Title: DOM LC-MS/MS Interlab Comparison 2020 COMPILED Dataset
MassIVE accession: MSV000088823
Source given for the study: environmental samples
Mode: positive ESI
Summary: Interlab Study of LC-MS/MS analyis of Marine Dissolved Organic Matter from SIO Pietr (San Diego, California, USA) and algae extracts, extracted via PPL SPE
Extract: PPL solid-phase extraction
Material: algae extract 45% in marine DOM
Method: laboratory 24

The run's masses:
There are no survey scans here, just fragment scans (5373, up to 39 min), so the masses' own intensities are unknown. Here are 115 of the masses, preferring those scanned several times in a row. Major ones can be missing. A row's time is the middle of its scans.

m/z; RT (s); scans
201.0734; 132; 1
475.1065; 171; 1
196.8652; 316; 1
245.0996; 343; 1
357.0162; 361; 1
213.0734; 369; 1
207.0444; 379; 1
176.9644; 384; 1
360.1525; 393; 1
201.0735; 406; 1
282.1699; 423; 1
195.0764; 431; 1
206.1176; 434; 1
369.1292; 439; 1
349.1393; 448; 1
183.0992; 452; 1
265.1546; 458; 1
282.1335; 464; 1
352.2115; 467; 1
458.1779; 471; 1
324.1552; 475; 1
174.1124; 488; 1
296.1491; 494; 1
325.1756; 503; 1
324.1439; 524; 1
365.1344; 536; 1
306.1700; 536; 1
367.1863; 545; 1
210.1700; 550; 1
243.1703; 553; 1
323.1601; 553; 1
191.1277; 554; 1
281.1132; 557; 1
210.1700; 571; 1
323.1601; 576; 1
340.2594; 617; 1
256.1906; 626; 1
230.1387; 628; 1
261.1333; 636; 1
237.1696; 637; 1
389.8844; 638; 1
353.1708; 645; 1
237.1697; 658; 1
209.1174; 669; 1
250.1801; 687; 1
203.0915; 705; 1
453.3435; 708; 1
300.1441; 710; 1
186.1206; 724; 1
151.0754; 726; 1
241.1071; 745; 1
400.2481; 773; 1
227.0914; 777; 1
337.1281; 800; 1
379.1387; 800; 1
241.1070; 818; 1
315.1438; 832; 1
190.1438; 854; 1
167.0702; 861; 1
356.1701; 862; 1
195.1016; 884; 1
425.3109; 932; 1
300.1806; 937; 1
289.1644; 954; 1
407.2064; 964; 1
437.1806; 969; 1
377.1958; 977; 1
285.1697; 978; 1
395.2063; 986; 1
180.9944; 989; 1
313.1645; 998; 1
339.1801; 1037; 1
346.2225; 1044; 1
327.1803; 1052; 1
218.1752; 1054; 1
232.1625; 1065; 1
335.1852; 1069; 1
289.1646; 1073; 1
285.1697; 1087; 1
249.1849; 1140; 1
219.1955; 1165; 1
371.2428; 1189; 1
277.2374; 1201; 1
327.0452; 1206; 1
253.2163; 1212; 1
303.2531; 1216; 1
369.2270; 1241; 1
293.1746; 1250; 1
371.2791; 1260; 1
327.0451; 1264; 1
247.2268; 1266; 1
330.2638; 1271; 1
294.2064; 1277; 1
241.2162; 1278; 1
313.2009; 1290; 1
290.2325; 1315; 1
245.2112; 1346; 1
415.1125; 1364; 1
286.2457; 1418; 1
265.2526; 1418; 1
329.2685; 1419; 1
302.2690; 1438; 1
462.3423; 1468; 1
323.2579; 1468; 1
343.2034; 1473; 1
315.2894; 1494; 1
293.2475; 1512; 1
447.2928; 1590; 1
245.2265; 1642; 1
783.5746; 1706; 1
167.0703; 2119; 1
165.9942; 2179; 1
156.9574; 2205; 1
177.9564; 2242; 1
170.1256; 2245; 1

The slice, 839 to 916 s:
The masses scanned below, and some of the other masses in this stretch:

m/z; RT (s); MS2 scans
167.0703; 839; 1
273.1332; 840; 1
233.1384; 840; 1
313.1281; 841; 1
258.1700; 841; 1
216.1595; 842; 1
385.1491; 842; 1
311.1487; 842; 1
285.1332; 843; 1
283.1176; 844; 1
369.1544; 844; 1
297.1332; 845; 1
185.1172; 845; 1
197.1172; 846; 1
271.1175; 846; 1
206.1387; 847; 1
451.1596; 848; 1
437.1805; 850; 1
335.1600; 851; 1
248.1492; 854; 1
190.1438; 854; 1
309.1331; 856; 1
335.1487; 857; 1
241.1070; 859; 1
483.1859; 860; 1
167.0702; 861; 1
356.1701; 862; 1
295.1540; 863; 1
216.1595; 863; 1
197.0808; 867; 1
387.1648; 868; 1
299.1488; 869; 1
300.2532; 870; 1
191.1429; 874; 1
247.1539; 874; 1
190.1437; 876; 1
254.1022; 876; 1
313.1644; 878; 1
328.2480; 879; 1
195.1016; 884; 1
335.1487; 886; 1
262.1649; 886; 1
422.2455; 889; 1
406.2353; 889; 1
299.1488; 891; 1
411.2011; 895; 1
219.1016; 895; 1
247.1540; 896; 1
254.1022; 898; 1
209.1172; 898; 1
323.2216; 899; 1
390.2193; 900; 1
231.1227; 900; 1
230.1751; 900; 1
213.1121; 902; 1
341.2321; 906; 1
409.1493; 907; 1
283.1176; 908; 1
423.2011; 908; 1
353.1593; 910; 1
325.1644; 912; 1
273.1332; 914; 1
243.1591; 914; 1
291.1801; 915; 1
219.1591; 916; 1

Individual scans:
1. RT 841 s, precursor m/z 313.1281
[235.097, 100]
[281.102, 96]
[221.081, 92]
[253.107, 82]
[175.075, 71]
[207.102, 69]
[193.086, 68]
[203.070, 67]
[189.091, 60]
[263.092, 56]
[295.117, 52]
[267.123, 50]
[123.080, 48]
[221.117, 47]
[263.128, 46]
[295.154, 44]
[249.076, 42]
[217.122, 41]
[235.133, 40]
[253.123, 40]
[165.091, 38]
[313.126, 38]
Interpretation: Likely formula C15H20O7 ([M+H]+, ion C15H21O7+).
Peaks: m/z 123.080 C8H11O+; m/z 165.091 C10H13O2+; m/z 175.075 C11H11O2+; m/z 189.091 C12H13O2+; m/z 193.086 C11H13O3+; m/z 203.070 C12H11O3+; m/z 207.102 C12H15O3+; m/z 217.122 C14H17O2+; m/z 221.081 C12H13O4+; m/z 221.117 C13H17O3+; m/z 235.097 C13H15O4+; m/z 235.133 C14H19O3+; m/z 249.076 C13H13O5+; m/z 253.107 C13H17O5+; m/z 263.092 C14H15O5+; m/z 267.123 C14H19O5+; m/z 281.102 C14H17O6+; m/z 295.117 C15H19O6+; m/z 313.126 C15H21O7+ precursor

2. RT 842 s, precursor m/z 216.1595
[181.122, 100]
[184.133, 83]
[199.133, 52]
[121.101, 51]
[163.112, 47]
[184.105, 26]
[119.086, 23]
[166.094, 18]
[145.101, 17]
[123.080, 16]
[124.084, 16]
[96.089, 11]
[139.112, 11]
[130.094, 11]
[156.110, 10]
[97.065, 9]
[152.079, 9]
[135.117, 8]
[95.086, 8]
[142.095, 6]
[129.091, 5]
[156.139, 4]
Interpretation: The ion is C11H22NO3+.
Peaks: m/z 95.086 C7H11+; m/z 97.065 C6H9O+; m/z 119.086 C9H11+; m/z 121.101 C9H13+; m/z 123.080 C8H11O+; m/z 129.091 C7H13O2+; m/z 135.117 C10H15+; m/z 139.112 C9H15O+; m/z 145.101 C11H13+; m/z 156.139 C9H18NO+; m/z 163.112 C11H15O+; m/z 181.122 C11H17O2+; m/z 184.133 C10H18NO2+; m/z 199.133 C11H19O3+

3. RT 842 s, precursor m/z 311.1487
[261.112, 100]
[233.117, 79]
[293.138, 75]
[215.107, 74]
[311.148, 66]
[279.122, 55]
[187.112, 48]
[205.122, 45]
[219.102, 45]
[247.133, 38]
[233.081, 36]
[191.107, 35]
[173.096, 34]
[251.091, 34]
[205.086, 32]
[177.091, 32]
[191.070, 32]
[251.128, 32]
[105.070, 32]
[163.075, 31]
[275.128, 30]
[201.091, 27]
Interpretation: Likely formula C16H22O6 ([M+H]+, ion C16H23O6+).
Peaks: m/z 105.070 C8H9+; m/z 163.075 C10H11O2+; m/z 173.096 C12H13O+; m/z 177.091 C11H13O2+; m/z 187.112 C13H15O+; m/z 191.070 C11H11O3+; m/z 191.107 C12H15O2+; m/z 201.091 C13H13O2+; m/z 205.086 C12H13O3+; m/z 205.122 C13H17O2+; m/z 215.107 C14H15O2+; m/z 219.102 C13H15O3+; m/z 233.081 C13H13O4+; m/z 233.117 C14H17O3+; m/z 247.133 C15H19O3+; m/z 251.091 C13H15O5+; m/z 251.128 C14H19O4+; m/z 261.112 C15H17O4+; m/z 275.128 C16H19O4+; m/z 279.122 C15H19O5+; m/z 293.138 C16H21O5+; m/z 311.148 C16H23O6+ precursor

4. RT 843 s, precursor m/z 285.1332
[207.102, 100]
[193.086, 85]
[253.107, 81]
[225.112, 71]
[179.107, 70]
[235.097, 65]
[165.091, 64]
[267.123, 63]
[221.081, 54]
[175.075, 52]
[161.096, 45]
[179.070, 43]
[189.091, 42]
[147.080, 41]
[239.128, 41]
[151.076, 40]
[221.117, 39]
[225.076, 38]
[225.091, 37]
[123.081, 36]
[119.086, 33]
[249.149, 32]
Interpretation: Likely formula C14H20O6 ([M+H]+, ion C14H21O6+).
Peaks: m/z 119.086 C9H11+; m/z 123.081 C8H11O+; m/z 147.080 C10H11O+; m/z 151.076 C9H11O2+; m/z 161.096 C11H13O+; m/z 165.091 C10H13O2+; m/z 175.075 C11H11O2+; m/z 179.070 C10H11O3+; m/z 179.107 C11H15O2+; m/z 189.091 C12H13O2+; m/z 193.086 C11H13O3+; m/z 207.102 C12H15O3+; m/z 221.081 C12H13O4+; m/z 221.117 C13H17O3+; m/z 225.076 C11H13O5+; m/z 225.112 C12H17O4+; m/z 235.097 C13H15O4+; m/z 239.128 C13H19O4+; m/z 253.107 C13H17O5+; m/z 267.123 C14H19O5+

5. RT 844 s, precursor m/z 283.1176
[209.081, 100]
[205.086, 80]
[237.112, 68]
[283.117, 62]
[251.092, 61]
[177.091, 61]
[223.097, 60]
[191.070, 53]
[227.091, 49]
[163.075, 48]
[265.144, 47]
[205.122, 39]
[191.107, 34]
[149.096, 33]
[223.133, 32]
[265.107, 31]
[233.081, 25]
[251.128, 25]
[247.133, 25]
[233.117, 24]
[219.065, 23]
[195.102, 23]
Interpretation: The ion is C14H19O6+.
Peaks: m/z 149.096 C10H13O+; m/z 163.075 C10H11O2+; m/z 177.091 C11H13O2+; m/z 191.070 C11H11O3+; m/z 191.107 C12H15O2+; m/z 195.102 C11H15O3+; m/z 205.086 C12H13O3+; m/z 205.122 C13H17O2+; m/z 209.081 C11H13O4+; m/z 219.065 C12H11O4+; m/z 223.097 C12H15O4+; m/z 227.091 C11H15O5+; m/z 233.081 C13H13O4+; m/z 237.112 C13H17O4+; m/z 251.092 C13H15O5+; m/z 265.107 C14H17O5+; m/z 283.117 C14H19O6+ precursor

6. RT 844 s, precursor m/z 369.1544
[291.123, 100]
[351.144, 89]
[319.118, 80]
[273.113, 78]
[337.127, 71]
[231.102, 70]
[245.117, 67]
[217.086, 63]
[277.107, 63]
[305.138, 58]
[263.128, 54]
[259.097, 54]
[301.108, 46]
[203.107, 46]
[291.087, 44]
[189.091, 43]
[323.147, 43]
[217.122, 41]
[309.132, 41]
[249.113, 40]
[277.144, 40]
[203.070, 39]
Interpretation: Likely formula C18H24O8 ([M+H]+, ion C18H25O8+).
Peaks: m/z 189.091 C12H13O2+; m/z 203.070 C12H11O3+; m/z 203.107 C13H15O2+; m/z 217.086 C13H13O3+; m/z 217.122 C14H17O2+; m/z 231.102 C14H15O3+; m/z 245.117 C15H17O3+; m/z 249.113 C14H17O4+; m/z 259.097 C15H15O4+; m/z 263.128 C15H19O4+; m/z 273.113 C16H17O4+; m/z 277.107 C15H17O5+; m/z 277.144 C16H21O4+; m/z 291.087 C15H15O6+; m/z 291.123 C16H19O5+; m/z 301.108 C17H17O5+; m/z 305.138 C17H21O5+; m/z 319.118 C17H19O6+; m/z 351.144 C18H23O7+

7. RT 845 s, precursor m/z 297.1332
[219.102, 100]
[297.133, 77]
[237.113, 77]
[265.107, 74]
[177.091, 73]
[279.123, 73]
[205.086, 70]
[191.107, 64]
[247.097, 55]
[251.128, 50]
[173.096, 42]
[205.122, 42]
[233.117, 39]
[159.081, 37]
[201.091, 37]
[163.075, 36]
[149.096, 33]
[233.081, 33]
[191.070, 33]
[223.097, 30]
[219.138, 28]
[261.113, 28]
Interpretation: Likely formula C15H20O6 ([M+H]+, ion C15H21O6+).
Peaks: m/z 149.096 C10H13O+; m/z 159.081 C11H11O+; m/z 163.075 C10H11O2+; m/z 173.096 C12H13O+; m/z 177.091 C11H13O2+; m/z 191.070 C11H11O3+; m/z 191.107 C12H15O2+; m/z 201.091 C13H13O2+; m/z 205.086 C12H13O3+; m/z 205.122 C13H17O2+; m/z 219.102 C13H15O3+; m/z 219.138 C14H19O2+; m/z 223.097 C12H15O4+; m/z 233.081 C13H13O4+; m/z 233.117 C14H17O3+; m/z 237.113 C13H17O4+; m/z 247.097 C14H15O4+; m/z 251.128 C14H19O4+; m/z 261.113 C15H17O4+; m/z 265.107 C14H17O5+; m/z 279.123 C15H19O5+; m/z 297.133 C15H21O6+ precursor

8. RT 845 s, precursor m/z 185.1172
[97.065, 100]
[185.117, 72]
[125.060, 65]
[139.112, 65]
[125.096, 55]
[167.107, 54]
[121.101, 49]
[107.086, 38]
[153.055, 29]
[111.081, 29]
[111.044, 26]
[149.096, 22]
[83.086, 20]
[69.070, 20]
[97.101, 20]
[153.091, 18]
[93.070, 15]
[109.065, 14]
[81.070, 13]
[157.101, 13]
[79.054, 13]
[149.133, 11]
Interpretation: The ion is C10H17O3+.
Peaks: m/z 69.070 C5H9+; m/z 79.054 C6H7+; m/z 81.070 C6H9+; m/z 83.086 C6H11+; m/z 93.070 C7H9+; m/z 97.065 C6H9O+; m/z 97.101 C7H13+; m/z 107.086 C8H11+; m/z 109.065 C7H9O+; m/z 111.044 C6H7O2+; m/z 111.081 C7H11O+; m/z 121.101 C9H13+; m/z 125.060 C7H9O2+; m/z 125.096 C8H13O+; m/z 139.112 C9H15O+; m/z 149.096 C10H13O+; m/z 153.091 C9H13O2+; m/z 167.107 C10H15O2+; m/z 185.117 C10H17O3+ precursor

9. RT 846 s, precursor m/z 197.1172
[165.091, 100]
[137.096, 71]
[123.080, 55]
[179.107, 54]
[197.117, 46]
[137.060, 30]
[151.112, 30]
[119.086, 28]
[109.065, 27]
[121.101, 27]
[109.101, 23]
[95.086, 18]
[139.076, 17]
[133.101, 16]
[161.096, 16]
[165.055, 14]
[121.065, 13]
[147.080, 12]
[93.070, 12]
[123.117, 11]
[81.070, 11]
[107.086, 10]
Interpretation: The ion is C11H17O3+.
Peaks: m/z 81.070 C6H9+; m/z 93.070 C7H9+; m/z 95.086 C7H11+; m/z 107.086 C8H11+; m/z 109.065 C7H9O+; m/z 109.101 C8H13+; m/z 119.086 C9H11+; m/z 121.065 C8H9O+; m/z 121.101 C9H13+; m/z 123.080 C8H11O+; m/z 123.117 C9H15+; m/z 133.101 C10H13+; m/z 137.060 C8H9O2+; m/z 137.096 C9H13O+; m/z 139.076 C8H11O2+; m/z 147.080 C10H11O+; m/z 151.112 C10H15O+; m/z 161.096 C11H13O+; m/z 165.091 C10H13O2+; m/z 179.107 C11H15O2+; m/z 197.117 C11H17O3+ precursor

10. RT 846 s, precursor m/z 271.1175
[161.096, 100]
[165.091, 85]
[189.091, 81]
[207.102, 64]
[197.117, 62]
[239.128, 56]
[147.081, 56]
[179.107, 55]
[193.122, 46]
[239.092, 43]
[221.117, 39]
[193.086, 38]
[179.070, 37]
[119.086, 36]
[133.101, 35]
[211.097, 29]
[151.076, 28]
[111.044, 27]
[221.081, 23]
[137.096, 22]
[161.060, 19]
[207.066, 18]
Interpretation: The ion is C13H19O6+.
Peaks: m/z 111.044 C6H7O2+; m/z 119.086 C9H11+; m/z 133.101 C10H13+; m/z 137.096 C9H13O+; m/z 147.081 C10H11O+; m/z 151.076 C9H11O2+; m/z 161.060 C10H9O2+; m/z 161.096 C11H13O+; m/z 165.091 C10H13O2+; m/z 179.070 C10H11O3+; m/z 179.107 C11H15O2+; m/z 189.091 C12H13O2+; m/z 193.086 C11H13O3+; m/z 193.122 C12H17O2+; m/z 197.117 C11H17O3+; m/z 207.066 C11H11O4+; m/z 207.102 C12H15O3+; m/z 211.097 C11H15O4+; m/z 221.081 C12H13O4+; m/z 239.092 C12H15O5+

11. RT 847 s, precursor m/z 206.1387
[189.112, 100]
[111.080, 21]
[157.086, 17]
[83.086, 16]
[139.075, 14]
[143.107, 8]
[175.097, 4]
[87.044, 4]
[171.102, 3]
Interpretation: Likely formula C9H16O4 ([M+NH4]+, ion C9H20NO4+).
Candidates for C9H16O4 [M+NH4]+, with the chance of each: 0.13 Suberic acid monomethyl ester, COC(=O)CCCCCCC(=O)O; 0.09 Azelaic acid, O=C(O)CCCCCCCC(=O)O; 0.78 none of these
Peaks: m/z 83.086 C6H11+; m/z 111.080 C7H11O+; m/z 139.075 C8H11O2+; m/z 143.107 C8H15O2+; m/z 157.086 C8H13O3+; m/z 175.097 C8H15O4+; m/z 189.112 C9H17O4+

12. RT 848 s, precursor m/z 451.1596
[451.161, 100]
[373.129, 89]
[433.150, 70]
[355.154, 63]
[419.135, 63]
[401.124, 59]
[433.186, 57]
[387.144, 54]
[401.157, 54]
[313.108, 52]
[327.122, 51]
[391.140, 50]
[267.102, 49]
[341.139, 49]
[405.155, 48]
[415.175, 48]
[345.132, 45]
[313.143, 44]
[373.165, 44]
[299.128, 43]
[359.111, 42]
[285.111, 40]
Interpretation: The ion is C22H27O10+.
Peaks: m/z 267.102 C17H15O3+; m/z 285.111 C17H17O4+; m/z 299.128 C18H19O4+; m/z 313.108 C18H17O5+; m/z 313.143 C19H21O4+; m/z 341.139 C20H21O5+; m/z 355.154 C21H23O5+; m/z 373.129 C20H21O7+; m/z 373.165 C21H25O6+; m/z 387.144 C21H23O7+; m/z 391.140 C20H23O8+; m/z 401.124 C21H21O8+; m/z 405.155 C21H25O8+; m/z 433.150 C22H25O9+; m/z 451.161 C22H27O10+ precursor

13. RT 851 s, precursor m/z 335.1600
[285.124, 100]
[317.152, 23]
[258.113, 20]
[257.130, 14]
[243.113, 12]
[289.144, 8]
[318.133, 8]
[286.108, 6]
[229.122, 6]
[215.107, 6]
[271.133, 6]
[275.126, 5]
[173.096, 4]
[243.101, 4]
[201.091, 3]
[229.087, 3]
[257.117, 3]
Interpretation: Tentative composition C17H23N2O5+.
Peaks: m/z 173.096 C12H13O+; m/z 215.107 C14H15O2+; m/z 229.122 C15H17O2+; m/z 243.113 C14H15N2O2+; m/z 257.130 C15H17N2O2+; m/z 258.113 C15H16NO3+; m/z 285.124 C16H17N2O3+; m/z 286.108 C16H16NO4+; m/z 318.133 C17H20NO5+

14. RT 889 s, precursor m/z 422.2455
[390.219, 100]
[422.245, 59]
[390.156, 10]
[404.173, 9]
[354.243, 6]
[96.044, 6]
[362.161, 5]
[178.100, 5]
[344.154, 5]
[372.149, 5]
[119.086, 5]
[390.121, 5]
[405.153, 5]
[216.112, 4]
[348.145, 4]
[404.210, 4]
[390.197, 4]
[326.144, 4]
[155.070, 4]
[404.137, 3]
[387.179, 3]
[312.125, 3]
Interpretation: Losses from the precursor: CH4O to 390.219. By mass alone: 96.044 C5H6NO+. Ranked ion formulas (unconfirmed): C23H37NO4P+ 0.10. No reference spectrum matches.

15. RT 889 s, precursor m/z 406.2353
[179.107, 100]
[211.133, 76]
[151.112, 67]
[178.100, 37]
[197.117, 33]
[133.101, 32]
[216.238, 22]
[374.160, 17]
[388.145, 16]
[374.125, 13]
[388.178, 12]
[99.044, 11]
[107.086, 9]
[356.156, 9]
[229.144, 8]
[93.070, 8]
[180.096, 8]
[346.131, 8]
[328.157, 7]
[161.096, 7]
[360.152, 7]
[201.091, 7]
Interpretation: By mass alone: 151.112 C10H15O+, 133.101 C10H13+, 107.086 C8H11+, 99.044 C5H7O2+, 93.070 C7H9+. Ranked ion formulas (unconfirmed): C19H37NO6P+ 0.16. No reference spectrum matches.

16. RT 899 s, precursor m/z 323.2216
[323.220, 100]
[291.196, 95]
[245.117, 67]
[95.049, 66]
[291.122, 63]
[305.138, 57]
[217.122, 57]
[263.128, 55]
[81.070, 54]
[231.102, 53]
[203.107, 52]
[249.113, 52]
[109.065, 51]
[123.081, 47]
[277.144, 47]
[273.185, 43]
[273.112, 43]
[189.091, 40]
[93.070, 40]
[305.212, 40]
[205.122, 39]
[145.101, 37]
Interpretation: Tentative composition C19H31O4+.
Peaks: m/z 81.070 C6H9+; m/z 93.070 C7H9+; m/z 95.049 C6H7O+; m/z 109.065 C7H9O+; m/z 123.081 C8H11O+; m/z 145.101 C11H13+; m/z 205.122 C13H17O2+; m/z 273.185 C18H25O2+; m/z 291.196 C18H27O3+; m/z 305.212 C19H29O3+; m/z 323.220 C19H31O4+ precursor

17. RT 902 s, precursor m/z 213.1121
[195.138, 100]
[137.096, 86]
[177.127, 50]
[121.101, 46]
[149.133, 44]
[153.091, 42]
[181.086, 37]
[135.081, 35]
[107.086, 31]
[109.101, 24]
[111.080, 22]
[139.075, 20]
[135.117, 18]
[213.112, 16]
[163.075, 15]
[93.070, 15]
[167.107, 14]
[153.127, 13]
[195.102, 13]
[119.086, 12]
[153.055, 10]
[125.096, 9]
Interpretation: The ion is C11H17O4+.
Peaks: m/z 93.070 C7H9+; m/z 107.086 C8H11+; m/z 109.101 C8H13+; m/z 111.080 C7H11O+; m/z 119.086 C9H11+; m/z 121.101 C9H13+; m/z 125.096 C8H13O+; m/z 135.081 C9H11O+; m/z 135.117 C10H15+; m/z 137.096 C9H13O+; m/z 139.075 C8H11O2+; m/z 153.055 C8H9O3+; m/z 153.091 C9H13O2+; m/z 163.075 C10H11O2+; m/z 167.107 C10H15O2+; m/z 181.086 C10H13O3+; m/z 195.102 C11H15O3+; m/z 213.112 C11H17O4+ precursor

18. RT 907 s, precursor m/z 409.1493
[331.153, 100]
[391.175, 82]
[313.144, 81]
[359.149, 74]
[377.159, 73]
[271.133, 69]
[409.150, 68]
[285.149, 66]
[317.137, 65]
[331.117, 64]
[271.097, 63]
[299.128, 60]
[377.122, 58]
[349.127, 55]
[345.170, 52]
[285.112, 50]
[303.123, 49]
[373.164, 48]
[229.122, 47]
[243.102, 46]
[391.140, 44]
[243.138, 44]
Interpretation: Likely formula C20H24O9 ([M+H]+, ion C20H25O9+).
Peaks: m/z 229.122 C15H17O2+; m/z 243.102 C15H15O3+; m/z 243.138 C16H19O2+; m/z 271.097 C16H15O4+; m/z 271.133 C17H19O3+; m/z 285.112 C17H17O4+; m/z 285.149 C18H21O3+; m/z 299.128 C18H19O4+; m/z 303.123 C17H19O5+; m/z 313.144 C19H21O4+; m/z 331.117 C18H19O6+; m/z 331.153 C19H23O5+; m/z 377.122 C19H21O8+; m/z 391.140 C20H23O8+; m/z 409.150 C20H25O9+ precursor

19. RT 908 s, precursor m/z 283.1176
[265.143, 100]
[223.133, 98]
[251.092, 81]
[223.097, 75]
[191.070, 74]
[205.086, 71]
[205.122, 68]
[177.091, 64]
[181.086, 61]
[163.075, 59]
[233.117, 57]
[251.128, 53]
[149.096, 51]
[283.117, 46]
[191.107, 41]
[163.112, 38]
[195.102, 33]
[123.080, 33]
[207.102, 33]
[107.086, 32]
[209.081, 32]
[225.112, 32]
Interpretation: The ion is C14H19O6+.
Peaks: m/z 107.086 C8H11+; m/z 123.080 C8H11O+; m/z 149.096 C10H13O+; m/z 163.075 C10H11O2+; m/z 163.112 C11H15O+; m/z 177.091 C11H13O2+; m/z 181.086 C10H13O3+; m/z 191.070 C11H11O3+; m/z 191.107 C12H15O2+; m/z 195.102 C11H15O3+; m/z 205.086 C12H13O3+; m/z 205.122 C13H17O2+; m/z 207.102 C12H15O3+; m/z 209.081 C11H13O4+; m/z 223.097 C12H15O4+; m/z 225.112 C12H17O4+; m/z 251.092 C13H15O5+; m/z 283.117 C14H19O6+ precursor

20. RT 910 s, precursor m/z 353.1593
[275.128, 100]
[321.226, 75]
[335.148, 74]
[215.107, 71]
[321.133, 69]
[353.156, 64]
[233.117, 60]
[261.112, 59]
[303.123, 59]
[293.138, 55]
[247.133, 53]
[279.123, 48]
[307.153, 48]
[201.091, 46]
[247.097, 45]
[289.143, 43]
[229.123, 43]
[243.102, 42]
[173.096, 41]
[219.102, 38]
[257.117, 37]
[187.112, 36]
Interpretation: Losses from the precursor: H2O to 335.148, CH4O to 321.133, CH2O2 to 307.153, C2H4O2 to 293.138. Formula: undetermined. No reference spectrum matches.

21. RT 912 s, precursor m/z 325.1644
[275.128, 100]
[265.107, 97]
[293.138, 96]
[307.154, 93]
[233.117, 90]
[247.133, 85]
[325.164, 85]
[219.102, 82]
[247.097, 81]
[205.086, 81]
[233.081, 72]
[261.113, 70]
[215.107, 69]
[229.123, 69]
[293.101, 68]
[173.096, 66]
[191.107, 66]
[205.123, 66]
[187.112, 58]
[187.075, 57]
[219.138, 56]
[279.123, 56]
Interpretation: Likely formula C17H24O6 ([M+H]+, ion C17H25O6+).
Peaks: m/z 173.096 C12H13O+; m/z 187.112 C13H15O+; m/z 191.107 C12H15O2+; m/z 205.086 C12H13O3+; m/z 205.123 C13H17O2+; m/z 215.107 C14H15O2+; m/z 219.102 C13H15O3+; m/z 219.138 C14H19O2+; m/z 229.123 C15H17O2+; m/z 233.117 C14H17O3+; m/z 247.097 C14H15O4+; m/z 247.133 C15H19O3+; m/z 261.113 C15H17O4+; m/z 265.107 C14H17O5+; m/z 275.128 C16H19O4+; m/z 279.123 C15H19O5+; m/z 293.138 C16H21O5+; m/z 307.154 C17H23O5+; m/z 325.164 C17H25O6+ precursor

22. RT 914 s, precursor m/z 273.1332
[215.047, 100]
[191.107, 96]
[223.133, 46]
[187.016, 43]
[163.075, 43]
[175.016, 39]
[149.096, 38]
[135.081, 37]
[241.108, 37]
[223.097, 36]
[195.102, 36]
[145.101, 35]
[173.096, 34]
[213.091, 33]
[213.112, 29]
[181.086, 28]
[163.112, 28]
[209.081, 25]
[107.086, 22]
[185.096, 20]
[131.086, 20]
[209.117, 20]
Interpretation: Likely formula C13H20O6 ([M+H]+, ion C13H21O6+). A better scan would help confirm this.
Peaks: m/z 107.086 C8H11+; m/z 131.086 C10H11+; m/z 135.081 C9H11O+; m/z 145.101 C11H13+; m/z 149.096 C10H13O+; m/z 163.075 C10H11O2+; m/z 163.112 C11H15O+; m/z 173.096 C12H13O+; m/z 181.086 C10H13O3+; m/z 191.107 C12H15O2+; m/z 195.102 C11H15O3+; m/z 209.081 C11H13O4+; m/z 209.117 C12H17O3+; m/z 213.112 C11H17O4+; m/z 223.097 C12H15O4+; m/z 241.108 C12H17O5+

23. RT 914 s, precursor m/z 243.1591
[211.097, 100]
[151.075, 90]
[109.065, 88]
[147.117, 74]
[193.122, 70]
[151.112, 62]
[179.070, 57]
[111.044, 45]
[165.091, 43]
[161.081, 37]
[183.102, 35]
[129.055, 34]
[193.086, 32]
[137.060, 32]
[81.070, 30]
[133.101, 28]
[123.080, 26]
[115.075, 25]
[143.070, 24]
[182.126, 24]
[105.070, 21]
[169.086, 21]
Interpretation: Likely formula C13H22O4 ([M+H]+, ion C13H23O4+).
Peaks: m/z 81.070 C6H9+; m/z 105.070 C8H9+; m/z 109.065 C7H9O+; m/z 111.044 C6H7O2+; m/z 115.075 C6H11O2+; m/z 123.080 C8H11O+; m/z 129.055 C6H9O3+; m/z 133.101 C10H13+; m/z 143.070 C7H11O3+; m/z 147.117 C11H15+; m/z 151.112 C10H15O+; m/z 161.081 C7H13O4+; m/z 165.091 C10H13O2+; m/z 169.086 C9H13O3+; m/z 183.102 C10H15O3+; m/z 193.122 C12H17O2+

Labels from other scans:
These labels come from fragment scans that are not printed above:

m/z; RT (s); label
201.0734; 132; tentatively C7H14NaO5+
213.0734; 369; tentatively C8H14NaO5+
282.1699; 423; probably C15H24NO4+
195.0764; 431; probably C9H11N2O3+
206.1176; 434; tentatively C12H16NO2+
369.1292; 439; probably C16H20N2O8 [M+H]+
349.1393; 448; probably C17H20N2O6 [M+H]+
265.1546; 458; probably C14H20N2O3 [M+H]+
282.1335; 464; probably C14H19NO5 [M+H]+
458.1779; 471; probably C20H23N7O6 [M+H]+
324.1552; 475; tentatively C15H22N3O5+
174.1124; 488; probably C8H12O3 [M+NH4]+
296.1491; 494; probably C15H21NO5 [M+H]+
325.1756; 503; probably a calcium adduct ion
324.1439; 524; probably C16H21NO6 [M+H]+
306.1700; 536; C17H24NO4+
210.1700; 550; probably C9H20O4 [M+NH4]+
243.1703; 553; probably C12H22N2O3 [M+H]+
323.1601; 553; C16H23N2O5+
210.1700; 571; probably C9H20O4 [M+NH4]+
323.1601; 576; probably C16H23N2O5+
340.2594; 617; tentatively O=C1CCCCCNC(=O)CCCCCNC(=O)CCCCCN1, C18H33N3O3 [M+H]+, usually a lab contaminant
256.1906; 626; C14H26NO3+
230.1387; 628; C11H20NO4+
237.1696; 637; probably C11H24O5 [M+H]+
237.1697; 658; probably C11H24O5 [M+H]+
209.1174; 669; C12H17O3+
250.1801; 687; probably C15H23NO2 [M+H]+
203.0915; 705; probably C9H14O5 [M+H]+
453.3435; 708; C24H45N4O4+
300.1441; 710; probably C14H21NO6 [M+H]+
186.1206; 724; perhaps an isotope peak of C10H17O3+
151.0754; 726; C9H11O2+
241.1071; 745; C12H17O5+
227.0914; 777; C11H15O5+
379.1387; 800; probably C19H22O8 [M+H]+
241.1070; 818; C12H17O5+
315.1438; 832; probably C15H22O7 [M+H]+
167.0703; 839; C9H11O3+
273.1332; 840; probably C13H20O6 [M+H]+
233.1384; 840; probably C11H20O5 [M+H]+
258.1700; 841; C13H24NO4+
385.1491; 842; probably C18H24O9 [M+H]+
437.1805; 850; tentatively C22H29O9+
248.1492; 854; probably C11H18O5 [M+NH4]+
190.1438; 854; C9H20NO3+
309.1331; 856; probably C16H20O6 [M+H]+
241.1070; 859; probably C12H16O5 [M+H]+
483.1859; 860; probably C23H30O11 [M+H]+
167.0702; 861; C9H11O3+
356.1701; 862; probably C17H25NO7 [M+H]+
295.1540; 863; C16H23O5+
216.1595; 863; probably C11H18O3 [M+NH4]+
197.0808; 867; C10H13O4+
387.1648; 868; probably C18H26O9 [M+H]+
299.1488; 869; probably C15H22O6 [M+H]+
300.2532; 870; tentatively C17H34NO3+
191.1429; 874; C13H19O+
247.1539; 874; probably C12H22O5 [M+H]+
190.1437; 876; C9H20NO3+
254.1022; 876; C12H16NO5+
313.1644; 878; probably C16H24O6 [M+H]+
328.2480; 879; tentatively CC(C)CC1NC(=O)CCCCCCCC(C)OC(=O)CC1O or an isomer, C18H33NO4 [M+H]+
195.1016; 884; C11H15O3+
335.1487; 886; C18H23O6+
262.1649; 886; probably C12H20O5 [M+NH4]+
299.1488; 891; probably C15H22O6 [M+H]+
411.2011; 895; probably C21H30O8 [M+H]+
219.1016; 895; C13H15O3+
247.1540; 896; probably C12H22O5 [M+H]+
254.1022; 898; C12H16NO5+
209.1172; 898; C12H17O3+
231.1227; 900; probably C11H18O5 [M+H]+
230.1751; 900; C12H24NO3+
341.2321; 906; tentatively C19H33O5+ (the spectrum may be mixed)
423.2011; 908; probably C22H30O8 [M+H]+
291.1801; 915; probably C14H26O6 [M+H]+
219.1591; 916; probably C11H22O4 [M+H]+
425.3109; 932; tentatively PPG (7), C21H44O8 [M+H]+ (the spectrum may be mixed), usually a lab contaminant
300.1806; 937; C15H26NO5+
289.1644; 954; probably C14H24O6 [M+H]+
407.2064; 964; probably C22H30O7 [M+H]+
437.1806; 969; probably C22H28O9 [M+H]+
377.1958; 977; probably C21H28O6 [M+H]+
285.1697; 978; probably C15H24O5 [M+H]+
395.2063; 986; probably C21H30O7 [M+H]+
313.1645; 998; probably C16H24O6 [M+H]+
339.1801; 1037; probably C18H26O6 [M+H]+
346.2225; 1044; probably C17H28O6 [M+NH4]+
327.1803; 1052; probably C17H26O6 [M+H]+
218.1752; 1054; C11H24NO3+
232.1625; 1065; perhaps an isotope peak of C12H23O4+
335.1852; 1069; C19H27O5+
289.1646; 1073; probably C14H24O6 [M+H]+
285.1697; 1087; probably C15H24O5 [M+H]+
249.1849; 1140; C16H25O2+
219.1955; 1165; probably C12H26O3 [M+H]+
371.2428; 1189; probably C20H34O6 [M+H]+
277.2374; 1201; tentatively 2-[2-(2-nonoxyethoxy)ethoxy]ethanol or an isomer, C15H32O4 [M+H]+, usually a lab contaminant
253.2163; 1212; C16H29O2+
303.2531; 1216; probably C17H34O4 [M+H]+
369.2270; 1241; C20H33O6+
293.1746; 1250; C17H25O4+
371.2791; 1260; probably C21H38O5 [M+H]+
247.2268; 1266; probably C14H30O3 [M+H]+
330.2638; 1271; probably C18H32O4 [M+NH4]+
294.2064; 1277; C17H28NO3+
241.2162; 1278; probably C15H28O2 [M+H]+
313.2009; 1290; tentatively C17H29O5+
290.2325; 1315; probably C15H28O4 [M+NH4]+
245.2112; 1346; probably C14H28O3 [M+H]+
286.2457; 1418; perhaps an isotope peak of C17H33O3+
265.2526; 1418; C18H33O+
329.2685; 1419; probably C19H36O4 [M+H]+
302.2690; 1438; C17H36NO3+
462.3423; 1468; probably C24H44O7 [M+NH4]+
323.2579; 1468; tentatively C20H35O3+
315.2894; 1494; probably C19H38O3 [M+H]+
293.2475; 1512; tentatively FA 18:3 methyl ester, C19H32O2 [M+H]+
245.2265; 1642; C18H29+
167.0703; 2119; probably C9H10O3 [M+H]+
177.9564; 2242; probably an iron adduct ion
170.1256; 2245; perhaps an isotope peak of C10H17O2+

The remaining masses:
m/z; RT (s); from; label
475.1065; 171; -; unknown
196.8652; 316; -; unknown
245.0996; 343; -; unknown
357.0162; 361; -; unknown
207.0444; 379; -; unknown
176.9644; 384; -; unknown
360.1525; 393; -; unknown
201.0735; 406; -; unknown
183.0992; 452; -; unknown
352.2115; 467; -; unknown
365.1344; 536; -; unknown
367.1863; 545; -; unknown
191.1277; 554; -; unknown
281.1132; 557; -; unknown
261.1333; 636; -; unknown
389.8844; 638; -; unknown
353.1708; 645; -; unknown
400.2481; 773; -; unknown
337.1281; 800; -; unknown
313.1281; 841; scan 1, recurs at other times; probably C15H20O7 [M+H]+ (perhaps background, or a peak's tail)
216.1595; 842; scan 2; C11H22NO3+
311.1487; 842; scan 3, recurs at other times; probably C16H22O6 [M+H]+ (perhaps background, or a peak's tail)
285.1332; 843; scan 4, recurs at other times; probably C14H20O6 [M+H]+ (perhaps background, or a peak's tail)
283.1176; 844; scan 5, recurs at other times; C14H19O6+ (perhaps background, or a peak's tail)
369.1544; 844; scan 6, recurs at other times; probably C18H24O8 [M+H]+ (perhaps background, or a peak's tail)
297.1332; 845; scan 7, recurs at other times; probably C15H20O6 [M+H]+ (perhaps background, or a peak's tail)
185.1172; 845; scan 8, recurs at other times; C10H17O3+ (perhaps background, or a peak's tail)
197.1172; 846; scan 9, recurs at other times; C11H17O3+ (perhaps background, or a peak's tail)
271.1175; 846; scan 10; C13H19O6+
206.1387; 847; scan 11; probably C9H16O4 [M+NH4]+
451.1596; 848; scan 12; C22H27O10+
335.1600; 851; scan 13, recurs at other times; tentatively C17H23N2O5+ (perhaps background, or a peak's tail)
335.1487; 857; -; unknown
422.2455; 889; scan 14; unknown
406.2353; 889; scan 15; unknown
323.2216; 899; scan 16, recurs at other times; tentatively C19H31O4+ (perhaps background, or a peak's tail)
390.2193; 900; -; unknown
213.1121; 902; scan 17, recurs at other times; C11H17O4+ (perhaps background, or a peak's tail)
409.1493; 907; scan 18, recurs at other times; probably C20H24O9 [M+H]+ (perhaps background, or a peak's tail)
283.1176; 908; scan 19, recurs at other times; C14H19O6+ (perhaps background, or a peak's tail)
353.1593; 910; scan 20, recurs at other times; unknown (perhaps background, or a peak's tail)
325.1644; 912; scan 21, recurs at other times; probably C17H24O6 [M+H]+ (perhaps background, or a peak's tail)
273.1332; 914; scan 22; probably C13H20O6 [M+H]+
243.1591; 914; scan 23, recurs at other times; probably C13H22O4 [M+H]+ (perhaps background, or a peak's tail)
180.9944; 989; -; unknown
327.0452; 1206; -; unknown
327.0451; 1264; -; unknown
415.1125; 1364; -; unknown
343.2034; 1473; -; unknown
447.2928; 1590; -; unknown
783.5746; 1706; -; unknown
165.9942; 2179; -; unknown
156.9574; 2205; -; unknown